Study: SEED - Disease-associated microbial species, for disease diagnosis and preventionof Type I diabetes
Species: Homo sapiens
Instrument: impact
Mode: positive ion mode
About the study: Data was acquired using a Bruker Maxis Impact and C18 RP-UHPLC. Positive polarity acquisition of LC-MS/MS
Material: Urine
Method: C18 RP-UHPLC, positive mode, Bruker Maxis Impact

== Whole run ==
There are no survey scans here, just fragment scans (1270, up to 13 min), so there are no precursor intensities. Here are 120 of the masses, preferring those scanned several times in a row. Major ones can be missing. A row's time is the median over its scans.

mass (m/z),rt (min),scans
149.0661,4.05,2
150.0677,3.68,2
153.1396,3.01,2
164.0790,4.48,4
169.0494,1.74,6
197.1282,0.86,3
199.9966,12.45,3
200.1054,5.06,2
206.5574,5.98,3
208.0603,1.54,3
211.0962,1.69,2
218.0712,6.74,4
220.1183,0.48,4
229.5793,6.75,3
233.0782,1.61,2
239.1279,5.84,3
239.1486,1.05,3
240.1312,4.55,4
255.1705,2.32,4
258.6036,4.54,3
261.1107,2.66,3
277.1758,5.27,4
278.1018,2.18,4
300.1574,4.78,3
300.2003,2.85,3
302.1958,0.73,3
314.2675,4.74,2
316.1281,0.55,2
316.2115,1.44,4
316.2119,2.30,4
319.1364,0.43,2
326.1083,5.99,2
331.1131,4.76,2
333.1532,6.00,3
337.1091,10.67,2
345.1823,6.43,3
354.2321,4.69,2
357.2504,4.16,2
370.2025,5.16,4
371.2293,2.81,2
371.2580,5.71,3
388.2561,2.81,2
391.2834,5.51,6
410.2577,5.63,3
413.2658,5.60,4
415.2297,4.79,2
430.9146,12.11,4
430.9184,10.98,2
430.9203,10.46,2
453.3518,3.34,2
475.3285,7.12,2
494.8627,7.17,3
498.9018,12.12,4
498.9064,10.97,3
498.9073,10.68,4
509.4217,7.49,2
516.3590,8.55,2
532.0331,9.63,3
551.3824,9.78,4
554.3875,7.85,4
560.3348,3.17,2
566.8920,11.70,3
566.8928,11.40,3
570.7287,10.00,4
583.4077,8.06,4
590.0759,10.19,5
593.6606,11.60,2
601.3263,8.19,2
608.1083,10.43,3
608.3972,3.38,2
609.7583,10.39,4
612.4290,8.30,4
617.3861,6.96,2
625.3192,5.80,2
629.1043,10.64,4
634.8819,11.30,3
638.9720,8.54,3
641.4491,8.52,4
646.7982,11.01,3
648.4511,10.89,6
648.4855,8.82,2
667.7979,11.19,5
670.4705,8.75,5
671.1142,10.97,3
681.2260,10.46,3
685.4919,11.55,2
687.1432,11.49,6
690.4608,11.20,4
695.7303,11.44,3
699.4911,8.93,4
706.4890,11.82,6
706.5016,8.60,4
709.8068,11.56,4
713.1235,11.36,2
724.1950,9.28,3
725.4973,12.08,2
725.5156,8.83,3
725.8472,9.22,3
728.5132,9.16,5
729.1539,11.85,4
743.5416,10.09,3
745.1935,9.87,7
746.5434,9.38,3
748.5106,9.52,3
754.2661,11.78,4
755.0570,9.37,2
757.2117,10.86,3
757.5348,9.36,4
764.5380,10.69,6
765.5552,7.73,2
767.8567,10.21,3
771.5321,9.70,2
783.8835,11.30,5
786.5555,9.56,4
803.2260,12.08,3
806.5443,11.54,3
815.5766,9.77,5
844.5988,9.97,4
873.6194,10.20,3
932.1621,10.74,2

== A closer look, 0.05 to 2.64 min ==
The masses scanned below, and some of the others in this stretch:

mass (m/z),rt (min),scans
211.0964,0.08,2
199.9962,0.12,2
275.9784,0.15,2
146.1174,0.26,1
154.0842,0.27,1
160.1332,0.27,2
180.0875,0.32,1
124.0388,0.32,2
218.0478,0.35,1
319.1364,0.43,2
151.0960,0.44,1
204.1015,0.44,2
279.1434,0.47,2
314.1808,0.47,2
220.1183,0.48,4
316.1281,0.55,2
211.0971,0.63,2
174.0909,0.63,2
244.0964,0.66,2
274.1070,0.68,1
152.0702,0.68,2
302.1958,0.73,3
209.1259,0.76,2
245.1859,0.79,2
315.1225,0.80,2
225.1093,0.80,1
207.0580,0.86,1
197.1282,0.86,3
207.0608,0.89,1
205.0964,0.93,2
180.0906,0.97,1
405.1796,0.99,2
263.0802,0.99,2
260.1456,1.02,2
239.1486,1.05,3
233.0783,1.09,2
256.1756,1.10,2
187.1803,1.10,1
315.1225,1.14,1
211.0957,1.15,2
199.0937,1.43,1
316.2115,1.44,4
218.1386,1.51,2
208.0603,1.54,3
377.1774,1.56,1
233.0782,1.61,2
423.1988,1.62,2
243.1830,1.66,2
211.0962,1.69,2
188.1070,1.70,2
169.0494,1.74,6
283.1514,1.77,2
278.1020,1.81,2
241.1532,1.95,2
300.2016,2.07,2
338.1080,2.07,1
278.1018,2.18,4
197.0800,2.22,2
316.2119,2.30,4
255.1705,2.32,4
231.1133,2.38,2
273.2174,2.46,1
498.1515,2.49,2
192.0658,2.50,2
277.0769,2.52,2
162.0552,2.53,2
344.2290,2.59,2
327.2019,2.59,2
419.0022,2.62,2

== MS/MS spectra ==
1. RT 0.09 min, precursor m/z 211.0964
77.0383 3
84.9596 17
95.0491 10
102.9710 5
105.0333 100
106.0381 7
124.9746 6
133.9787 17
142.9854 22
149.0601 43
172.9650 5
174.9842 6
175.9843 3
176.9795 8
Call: Likely 2-(2-Hydroxyethoxy)ethyl benzoate, O=C(OCCOCCO)c1ccccc1 (C11H14O4, [M+H]+). Class: Benzene and substituted derivatives.
Possible structures for C11H14O4 [M+H]+ (probability):
2-(2-Hydroxyethoxy)ethyl benzoate, O=C(OCCOCCO)c1ccccc1 73%
something else 27%
Assigned peaks:
149.0601 C9H9O2+
105.0333 C7H5O+ benzoyl
95.0491 C6H7O+

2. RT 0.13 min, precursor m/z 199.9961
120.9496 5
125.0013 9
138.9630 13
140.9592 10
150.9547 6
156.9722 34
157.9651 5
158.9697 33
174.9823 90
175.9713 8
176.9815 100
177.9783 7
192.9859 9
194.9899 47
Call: Likely inorganic or metal-containing ion.

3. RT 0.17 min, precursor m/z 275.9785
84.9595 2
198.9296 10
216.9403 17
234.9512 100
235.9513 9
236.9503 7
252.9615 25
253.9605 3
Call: Likely inorganic or metal-containing ion.

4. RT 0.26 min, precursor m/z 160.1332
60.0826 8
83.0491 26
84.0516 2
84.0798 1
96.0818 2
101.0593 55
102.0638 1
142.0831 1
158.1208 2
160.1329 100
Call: Ion formula C8H18NO2+; adduct and structure open.
Assigned peaks:
160.1329 precursor
101.0593 C5H9O2+
83.0491 C5H7O+

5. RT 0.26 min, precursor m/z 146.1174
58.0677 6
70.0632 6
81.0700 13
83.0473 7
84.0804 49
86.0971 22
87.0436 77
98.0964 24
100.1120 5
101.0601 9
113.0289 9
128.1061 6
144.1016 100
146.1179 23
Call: Ion formula C7H16NO2+; adduct and structure open. A better scan would help confirm this.
Assigned peaks:
146.1179 precursor
128.1061 C7H14NO+
101.0601 C5H9O2+
100.1120 C6H14N+
98.0964 C6H12N+
87.0436 C4H7O2+
86.0971 C5H12N+
84.0804 C5H10N+
83.0473 C5H7O+
81.0700 C6H9+
70.0632 C4H8N+

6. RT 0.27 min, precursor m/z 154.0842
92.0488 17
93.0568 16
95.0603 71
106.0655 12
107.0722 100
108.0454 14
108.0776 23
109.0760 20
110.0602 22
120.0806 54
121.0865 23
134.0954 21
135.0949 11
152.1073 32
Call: Ion formula C6H13NNaO2+; adduct and structure open. This ion alone may not settle the call. Much of the strong signal is not assigned to this ion.

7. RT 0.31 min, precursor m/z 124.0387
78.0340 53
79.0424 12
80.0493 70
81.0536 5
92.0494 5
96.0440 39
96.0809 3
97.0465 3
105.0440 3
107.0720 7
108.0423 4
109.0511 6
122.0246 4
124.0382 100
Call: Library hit: nicotinic acid; C6H5NO2; [M+H]+; O=C(O)c1cccnc1. The spectrum does not separate it from Isonicotinic acid (O=C(O)c1ccncc1). (Organoheterocyclic compounds / Pyridines and derivatives).
Assigned peaks:
124.0382 precursor
96.0440 C5H6NO+
80.0493 C5H6N+
78.0340 C5H4N+

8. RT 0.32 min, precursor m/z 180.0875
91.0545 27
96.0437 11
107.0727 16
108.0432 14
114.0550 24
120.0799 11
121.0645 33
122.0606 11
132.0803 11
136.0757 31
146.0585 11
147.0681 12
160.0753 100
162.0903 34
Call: Tentative composition C6H14NO5+. A better scan would help confirm this. Much of the strong signal is not assigned to this ion.

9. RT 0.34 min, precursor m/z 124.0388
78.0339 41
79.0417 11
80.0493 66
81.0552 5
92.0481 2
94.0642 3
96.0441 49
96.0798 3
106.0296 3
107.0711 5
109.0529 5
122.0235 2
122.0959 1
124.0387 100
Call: Likely nicotinic acid, O=C(O)c1cccnc1 (C6H5NO2, [M+H]+). Class: Pyridines and derivatives.
Possible structures for C6H5NO2 [M+H]+ (probability):
nicotinic acid, O=C(O)c1cccnc1 88%
something else 12%
Assigned peaks:
124.0387 precursor
106.0296 C6H4NO+
96.0441 C5H6NO+
80.0493 C5H6N+
78.0339 C5H4N+

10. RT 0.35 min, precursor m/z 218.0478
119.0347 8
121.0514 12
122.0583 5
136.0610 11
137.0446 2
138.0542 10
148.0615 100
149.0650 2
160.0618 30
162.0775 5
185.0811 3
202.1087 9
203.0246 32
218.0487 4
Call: Likely formula C8H11NO4S ([M+H]+, ion C8H12NO4S+). A better scan would help confirm this.
Possible structures for C8H11NO4S [M+H]+ (probability):
4-amino-5-methoxy-2-methylbenzenesulfonic acid, COc1cc(S(=O)(=O)O)c(C)cc1N 25%
4-methoxy-3-(methylamino)benzenesulfonic acid, CNc1cc(S(=O)(=O)O)ccc1OC 7%
something else 68%
Assigned peaks:
218.0487 precursor
160.0618 C6H10NO4+
148.0615 C5H10NO4+
138.0542 C7H8NO2+
136.0610 C4H10NO4+
122.0583 C7H8NO+
119.0347 C4H7O4+

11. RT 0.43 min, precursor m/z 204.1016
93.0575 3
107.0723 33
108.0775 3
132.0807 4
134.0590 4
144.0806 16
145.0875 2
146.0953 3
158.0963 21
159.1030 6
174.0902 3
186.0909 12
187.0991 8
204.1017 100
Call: Ion formula C12H14NO2+; adduct and structure open.
Possible structures for C12H13NO2 [M+H]+ (probability):
Cc1ccc(Cc2ccc(CO)o2)cn1 (in silico) 11%
something else 89%
Assigned peaks:
204.1017 precursor
186.0909 C12H12NO+
174.0902 C11H12NO+
158.0963 C11H12N+
146.0953 C10H12N+
144.0806 C10H10N+
134.0590 C8H8NO+
132.0807 C9H10N+

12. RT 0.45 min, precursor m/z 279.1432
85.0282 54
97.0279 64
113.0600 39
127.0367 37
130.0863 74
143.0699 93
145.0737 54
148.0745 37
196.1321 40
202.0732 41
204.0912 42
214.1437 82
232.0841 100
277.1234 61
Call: No confident match or formula.

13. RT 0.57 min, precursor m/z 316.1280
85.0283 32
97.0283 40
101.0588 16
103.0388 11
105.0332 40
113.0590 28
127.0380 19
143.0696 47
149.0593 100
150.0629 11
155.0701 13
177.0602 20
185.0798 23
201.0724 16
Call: Tentative composition C18H19O5+. What was isolated is the M+1 isotope of that ion.

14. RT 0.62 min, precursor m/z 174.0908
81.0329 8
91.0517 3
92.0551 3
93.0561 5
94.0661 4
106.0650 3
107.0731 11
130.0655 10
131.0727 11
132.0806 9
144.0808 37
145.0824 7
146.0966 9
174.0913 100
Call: Ion formula C11H12NO+; adduct and structure open.
Assigned peaks:
174.0913 precursor
146.0966 C10H12N+
144.0808 C10H10N+
132.0806 C9H10N+
130.0655 C9H8N+
106.0650 C7H8N+
94.0661 C6H8N+
81.0329 C5H5O+

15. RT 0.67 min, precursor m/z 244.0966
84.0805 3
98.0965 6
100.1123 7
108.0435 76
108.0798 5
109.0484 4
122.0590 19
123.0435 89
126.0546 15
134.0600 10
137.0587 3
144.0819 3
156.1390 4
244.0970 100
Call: Likely formula C14H13NO3 ([M+H]+, ion C14H14NO3+).
Assigned peaks:
244.0970 precursor
134.0600 C8H8NO+
126.0546 C6H8NO2+
123.0435 C7H7O2+
122.0590 C7H8NO+
108.0798 C7H10N+
108.0435 C6H6NO+

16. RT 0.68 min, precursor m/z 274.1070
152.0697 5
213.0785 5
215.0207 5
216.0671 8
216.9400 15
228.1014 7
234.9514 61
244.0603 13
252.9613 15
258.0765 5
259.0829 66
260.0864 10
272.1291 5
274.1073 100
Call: Tentative composition C15H16NO4+.

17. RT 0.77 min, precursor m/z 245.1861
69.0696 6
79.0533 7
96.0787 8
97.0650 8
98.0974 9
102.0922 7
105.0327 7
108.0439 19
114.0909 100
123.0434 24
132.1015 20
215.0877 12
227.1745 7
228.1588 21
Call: Likely formula C12H24N2O3 ([M+H]+, ion C12H25N2O3+).
Possible structures for C12H24N2O3 [M+H]+ (probability):
N-(6-aminohexanoyl)-6-aminohexanoic acid, NCCCCCC(=O)NCCCCCC(=O)O 45%
2-(6-aminohexanoylamino)-4-methylpentanoic acid, CC(C)CC(NC(=O)CCCCCN)C(=O)O 5%
something else 50%
Assigned peaks:
228.1588 C12H22NO3+
227.1745 C12H23N2O2+
132.1015 C6H14NO2+
123.0434 C7H7O2+
114.0909 C6H12NO+
108.0439 C6H6NO+
105.0327 C7H5O+
102.0922 C5H12NO+
98.0974 C6H12N+
97.0650 C6H9O+
96.0787 C6H10N+
79.0533 C6H7+
69.0696 C5H9+

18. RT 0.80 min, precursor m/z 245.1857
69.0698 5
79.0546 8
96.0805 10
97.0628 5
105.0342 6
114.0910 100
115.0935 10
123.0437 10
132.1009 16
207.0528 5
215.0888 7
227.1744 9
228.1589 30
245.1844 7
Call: Tentatively N-(6-aminohexanoyl)-6-aminohexanoic acid, NCCCCCC(=O)NCCCCCC(=O)O (C12H24N2O3, [M+H]+). Class: Fatty Acyls.
Possible structures for C12H24N2O3 [M+H]+ (probability):
N-(6-aminohexanoyl)-6-aminohexanoic acid, NCCCCCC(=O)NCCCCCC(=O)O 69%
something else 31%
Assigned peaks:
245.1844 precursor
228.1589 C12H22NO3+
227.1744 C12H23N2O2+
132.1009 C6H14NO2+
123.0437 C7H7O2+
114.0910 C6H12NO+
105.0342 C7H5O+
97.0628 C6H9O+
96.0805 C6H10N+
79.0546 C6H7+
69.0698 C5H9+

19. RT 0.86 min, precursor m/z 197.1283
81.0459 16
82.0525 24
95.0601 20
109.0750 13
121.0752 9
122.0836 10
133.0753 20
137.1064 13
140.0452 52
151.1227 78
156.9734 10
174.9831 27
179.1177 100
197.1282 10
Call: Likely formula C10H16N2O2 ([M+H]+, ion C10H17N2O2+).
Possible structures for C10H16N2O2 [M+H]+ (probability):
7-(1H-imidazol-2-yl)heptanoic acid, O=C(O)CCCCCCc1ncc[nH]1 15%
7-(1H-imidazol-5-yl)heptanoic acid, O=C(O)CCCCCCc1cnc[nH]1 8%
something else 77%
Assigned peaks:
197.1282 precursor
179.1177 C10H15N2O+
151.1227 C9H15N2+
137.1064 C8H13N2+
133.0753 C8H9N2+
121.0752 C7H9N2+
109.0750 C6H9N2+
95.0601 C5H7N2+
81.0459 C4H5N2+

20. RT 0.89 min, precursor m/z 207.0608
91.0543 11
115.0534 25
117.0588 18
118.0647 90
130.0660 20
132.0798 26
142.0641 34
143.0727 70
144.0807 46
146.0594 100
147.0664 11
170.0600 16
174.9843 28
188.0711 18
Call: Tentative composition C10H11N2OS+. This spectrum alone may not be enough to confirm it.
Assigned peaks:
146.0594 C9H8NO+
144.0807 C10H10N+
142.0641 C10H8N+
132.0798 C9H10N+
130.0660 C9H8N+
118.0647 C8H8N+
115.0534 C9H7+
91.0543 C7H7+

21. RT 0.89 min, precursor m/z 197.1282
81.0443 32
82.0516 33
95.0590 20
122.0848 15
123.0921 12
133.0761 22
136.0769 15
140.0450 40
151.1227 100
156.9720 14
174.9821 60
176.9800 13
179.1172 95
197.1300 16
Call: Likely formula C10H16N2O2 ([M+H]+, ion C10H17N2O2+).
Possible structures for C10H16N2O2 [M+H]+ (probability):
7-(1H-imidazol-2-yl)heptanoic acid, O=C(O)CCCCCCc1ncc[nH]1 15%
7-(1H-imidazol-5-yl)heptanoic acid, O=C(O)CCCCCCc1cnc[nH]1 8%
something else 77%
Assigned peaks:
197.1300 precursor
179.1172 C10H15N2O+
151.1227 C9H15N2+
136.0769 C8H10NO+
133.0761 C8H9N2+
123.0921 C7H11N2+
95.0590 C5H7N2+
81.0443 C4H5N2+

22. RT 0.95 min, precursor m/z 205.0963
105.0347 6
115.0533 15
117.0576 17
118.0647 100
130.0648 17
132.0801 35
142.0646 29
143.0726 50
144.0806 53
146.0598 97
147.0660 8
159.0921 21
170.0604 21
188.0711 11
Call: [M+H]+ of Tryptophan (C11H12N2O2); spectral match. NC(Cc1c[nH]c2ccccc12)C(=O)O. Class: Organoheterocyclic compounds > Indoles and derivatives.
Assigned peaks:
188.0711 C11H10NO2+
170.0604 C11H8NO+
159.0921 C10H11N2+ tryptophan immonium
146.0598 C9H8NO+
144.0806 C10H10N+
142.0646 C10H8N+
132.0801 C9H10N+
130.0648 C9H8N+ indolylmethyl (quinolinium)
118.0647 C8H8N+
115.0533 C9H7+

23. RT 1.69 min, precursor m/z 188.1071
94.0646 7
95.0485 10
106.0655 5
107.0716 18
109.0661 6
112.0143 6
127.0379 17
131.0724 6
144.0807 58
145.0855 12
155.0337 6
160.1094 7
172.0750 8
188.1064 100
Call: Ion formula C12H14NO+; adduct and structure open. Class: Pyridines and derivatives.
Assigned peaks:
188.1064 precursor
172.0750 C11H10NO+
144.0807 C10H10N+
109.0661 C7H9O+
106.0655 C7H8N+
95.0485 C6H7O+
94.0646 C6H8N+

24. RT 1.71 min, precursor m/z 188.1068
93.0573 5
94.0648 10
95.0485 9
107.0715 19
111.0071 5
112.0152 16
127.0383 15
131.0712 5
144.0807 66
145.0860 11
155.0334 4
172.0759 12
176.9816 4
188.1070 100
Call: Ion formula C12H14NO+; adduct and structure open. Class: Pyridines and derivatives.
Assigned peaks:
188.1070 precursor
172.0759 C11H10NO+
144.0807 C10H10N+
95.0485 C6H7O+
94.0648 C6H8N+

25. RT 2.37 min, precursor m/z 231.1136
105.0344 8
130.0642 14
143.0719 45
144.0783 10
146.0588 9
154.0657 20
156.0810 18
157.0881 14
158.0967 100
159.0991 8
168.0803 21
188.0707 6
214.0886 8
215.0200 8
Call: Formula C13H14N2O2, ion [M+H]+. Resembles Tetrahydroharman-3-carboxylic acid (CC1NC(C(=O)O)Cc2c1[nH]c1ccccc21) but not peak for peak; possibly an isomer. Belongs to Alkaloids and derivatives / Harmala alkaloids.
Assigned peaks:
188.0707 C11H10NO2+
168.0803 C12H10N+
158.0967 C11H12N+
156.0810 C11H10N+
154.0657 C11H8N+
146.0588 C9H8NO+
130.0642 C9H8N+

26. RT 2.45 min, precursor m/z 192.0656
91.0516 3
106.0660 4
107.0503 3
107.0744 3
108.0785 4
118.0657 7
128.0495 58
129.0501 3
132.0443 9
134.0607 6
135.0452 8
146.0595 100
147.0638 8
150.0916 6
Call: [M+H]+, C10H9NO3, O=C(O)CC1C(O)=Nc2ccccc21, (2-oxo-2,3-dihydro-1H-indol-3-yl)acetic acid [level 2] Alternative with the same formula: 2-oxo-1,2,3,4-tetrahydroquinoline-4-carboxylic acid (O=C1CC(C(=O)O)c2ccccc2N1). Class: Organoheterocyclic compounds > Indoles and derivatives.
Assigned peaks:
146.0595 C9H8NO+
132.0443 C8H6NO+
128.0495 C9H6N+
118.0657 C8H8N+

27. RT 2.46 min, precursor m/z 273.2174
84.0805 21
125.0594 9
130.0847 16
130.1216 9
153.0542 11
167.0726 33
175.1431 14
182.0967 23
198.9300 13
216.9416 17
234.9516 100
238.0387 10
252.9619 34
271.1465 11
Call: Low-mass fragments fit 84.0805 C5H10N+.

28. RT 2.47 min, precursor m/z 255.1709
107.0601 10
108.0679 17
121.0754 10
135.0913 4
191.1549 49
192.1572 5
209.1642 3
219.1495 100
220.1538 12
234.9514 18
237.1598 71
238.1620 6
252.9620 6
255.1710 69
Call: Likely formula C13H22N2O3 ([M+H]+, ion C13H23N2O3+). Class: Hydroxy acids and derivatives.
Assigned peaks:
255.1710 precursor
237.1598 C13H21N2O2+
219.1495 C13H19N2O+
191.1549 C12H19N2+
121.0754 C7H9N2+
107.0601 C6H7N2+

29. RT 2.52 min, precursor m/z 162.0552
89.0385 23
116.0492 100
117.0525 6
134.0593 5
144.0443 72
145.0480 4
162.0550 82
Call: Ion formula C9H8NO2+; adduct and structure open.
Assigned peaks:
162.0550 precursor
144.0443 C9H6NO+
134.0593 C8H8NO+
116.0492 C8H6N+
89.0385 C7H5+

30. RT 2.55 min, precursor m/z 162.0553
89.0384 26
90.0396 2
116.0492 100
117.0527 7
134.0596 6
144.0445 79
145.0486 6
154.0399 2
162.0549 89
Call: Ion formula C9H8NO2+; adduct and structure open.
Assigned peaks:
162.0549 precursor
144.0445 C9H6NO+
134.0596 C8H8NO+
116.0492 C8H6N+
89.0384 C7H5+

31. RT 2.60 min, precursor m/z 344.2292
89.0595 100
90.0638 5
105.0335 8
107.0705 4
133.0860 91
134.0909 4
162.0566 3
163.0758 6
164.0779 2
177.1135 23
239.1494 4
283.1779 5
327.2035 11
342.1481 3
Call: C14H30O8, seen as [M+NH4]+; assigned to heptaethylene glycol, OCCOCCOCCOCCOCCOCCOCCO. Class: Organooxygen compounds.
Possible structures for C14H30O8 [M+NH4]+ (probability):
heptaethylene glycol, OCCOCCOCCOCCOCCOCCOCCO 94%
something else 6%
Assigned peaks:
327.2035 C14H31O8+
239.1494 C10H23O6+
177.1135 C8H17O4+
163.0758 C10H11O2+
133.0860 C6H13O3+
107.0705 C4H11O3+
105.0335 C7H5O+
89.0595 C4H9O2+

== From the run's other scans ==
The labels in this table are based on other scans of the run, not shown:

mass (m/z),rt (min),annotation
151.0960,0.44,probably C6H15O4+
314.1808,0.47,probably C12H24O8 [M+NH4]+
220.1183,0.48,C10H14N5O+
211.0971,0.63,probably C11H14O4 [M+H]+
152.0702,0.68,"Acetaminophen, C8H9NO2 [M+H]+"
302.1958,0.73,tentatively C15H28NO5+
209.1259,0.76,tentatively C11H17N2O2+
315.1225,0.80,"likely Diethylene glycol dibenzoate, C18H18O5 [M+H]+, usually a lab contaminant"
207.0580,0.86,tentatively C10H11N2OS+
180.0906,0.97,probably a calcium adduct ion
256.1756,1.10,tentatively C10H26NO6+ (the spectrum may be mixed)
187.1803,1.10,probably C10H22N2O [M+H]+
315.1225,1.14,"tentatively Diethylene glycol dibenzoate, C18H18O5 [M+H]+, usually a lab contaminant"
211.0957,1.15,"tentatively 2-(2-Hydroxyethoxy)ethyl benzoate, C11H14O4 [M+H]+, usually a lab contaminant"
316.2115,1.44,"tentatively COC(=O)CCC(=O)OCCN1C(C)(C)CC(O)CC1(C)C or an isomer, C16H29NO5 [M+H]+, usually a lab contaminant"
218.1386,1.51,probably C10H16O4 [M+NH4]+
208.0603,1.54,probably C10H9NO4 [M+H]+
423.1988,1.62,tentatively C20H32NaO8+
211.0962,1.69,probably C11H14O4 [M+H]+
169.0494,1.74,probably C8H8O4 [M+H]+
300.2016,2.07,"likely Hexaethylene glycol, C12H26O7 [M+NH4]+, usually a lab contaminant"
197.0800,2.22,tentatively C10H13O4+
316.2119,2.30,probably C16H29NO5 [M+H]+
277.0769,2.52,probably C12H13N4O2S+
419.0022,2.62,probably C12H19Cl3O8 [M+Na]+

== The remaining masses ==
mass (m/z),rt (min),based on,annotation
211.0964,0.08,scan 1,"likely 2-(2-Hydroxyethoxy)ethyl benzoate, C11H14O4 [M+H]+, usually a lab contaminant"
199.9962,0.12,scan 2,probably an inorganic or metal-containing ion
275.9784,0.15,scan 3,probably an inorganic or metal-containing ion
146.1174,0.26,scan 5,probably C7H16NO2+
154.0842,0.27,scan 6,probably C6H13NNaO2+ (the spectrum may be mixed)
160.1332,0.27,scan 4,C8H18NO2+
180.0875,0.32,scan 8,tentatively C6H14NO5+ (the spectrum may be mixed)
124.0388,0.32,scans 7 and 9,"putatively nicotinic acid or an isomer, C6H5NO2 [M+H]+"
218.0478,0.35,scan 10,probably C8H11NO4S [M+H]+
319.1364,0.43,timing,probably [M+Na]+ of the molecule that gives 314.1808 (C12H24O8)
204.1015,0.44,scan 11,C12H14NO2+
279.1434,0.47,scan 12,not assigned
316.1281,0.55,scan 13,perhaps an isotope peak of C18H19O5+
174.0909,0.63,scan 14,C11H12NO+
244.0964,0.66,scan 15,probably C14H13NO3 [M+H]+
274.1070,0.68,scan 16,tentatively C15H16NO4+
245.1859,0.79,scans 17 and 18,"tentatively N-(6-aminohexanoyl)-6-aminohexanoic acid, C12H24N2O3 [M+H]+, usually a lab contaminant"
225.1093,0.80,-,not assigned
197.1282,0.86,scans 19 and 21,probably C10H16N2O2 [M+H]+
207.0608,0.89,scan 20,tentatively C10H11N2OS+
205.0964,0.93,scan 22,"putatively Tryptophan, C11H12N2O2 [M+H]+"
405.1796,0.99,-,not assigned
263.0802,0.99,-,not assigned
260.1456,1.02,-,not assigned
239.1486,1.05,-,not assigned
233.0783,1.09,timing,"probably [M+Na]+ of the molecule that gives 211.0957 (tentatively 2-(2-Hydroxyethoxy)ethyl benzoate), usually a lab contaminant"
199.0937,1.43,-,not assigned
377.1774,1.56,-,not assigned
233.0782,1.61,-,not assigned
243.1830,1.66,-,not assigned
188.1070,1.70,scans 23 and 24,C12H14NO+
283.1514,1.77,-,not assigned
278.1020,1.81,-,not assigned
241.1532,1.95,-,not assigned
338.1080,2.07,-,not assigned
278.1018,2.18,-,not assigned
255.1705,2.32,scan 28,probably C13H22N2O3 [M+H]+
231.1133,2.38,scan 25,"tentatively Tetrahydroharman-3-carboxylic acid or an isomer, C13H14N2O2 [M+H]+"
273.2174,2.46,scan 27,not assigned
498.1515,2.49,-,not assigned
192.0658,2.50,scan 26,"putatively (2-oxo-2,3-dihydro-1H-indol-3-yl)acetic acid or an isomer, C10H9NO3 [M+H]+"
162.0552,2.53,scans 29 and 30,C9H8NO2+
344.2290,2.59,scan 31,"heptaethylene glycol, C14H30O8 [M+NH4]+, usually a lab contaminant"
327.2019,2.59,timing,"probably [M+H]+ of the molecule that gives 344.2290 (heptaethylene glycol), usually a lab contaminant"

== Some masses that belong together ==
- At 0.47 min, 2 masses probably come from one molecule, C12H24O8: 314.1808 [M+NH4]+ and 319.1364 [M+Na]+.
- At 1.15 min, 2 masses probably come from one molecule, tentatively 2-(2-Hydroxyethoxy)ethyl benzoate (C11H14O4), usually a lab contaminant: 211.0957 [M+H]+ and 233.0783 [M+Na]+.
- At 2.59 min, 2 masses probably come from one molecule, heptaethylene glycol (C14H30O8), usually a lab contaminant: 344.2290 [M+NH4]+ and 327.2019 [M+H]+.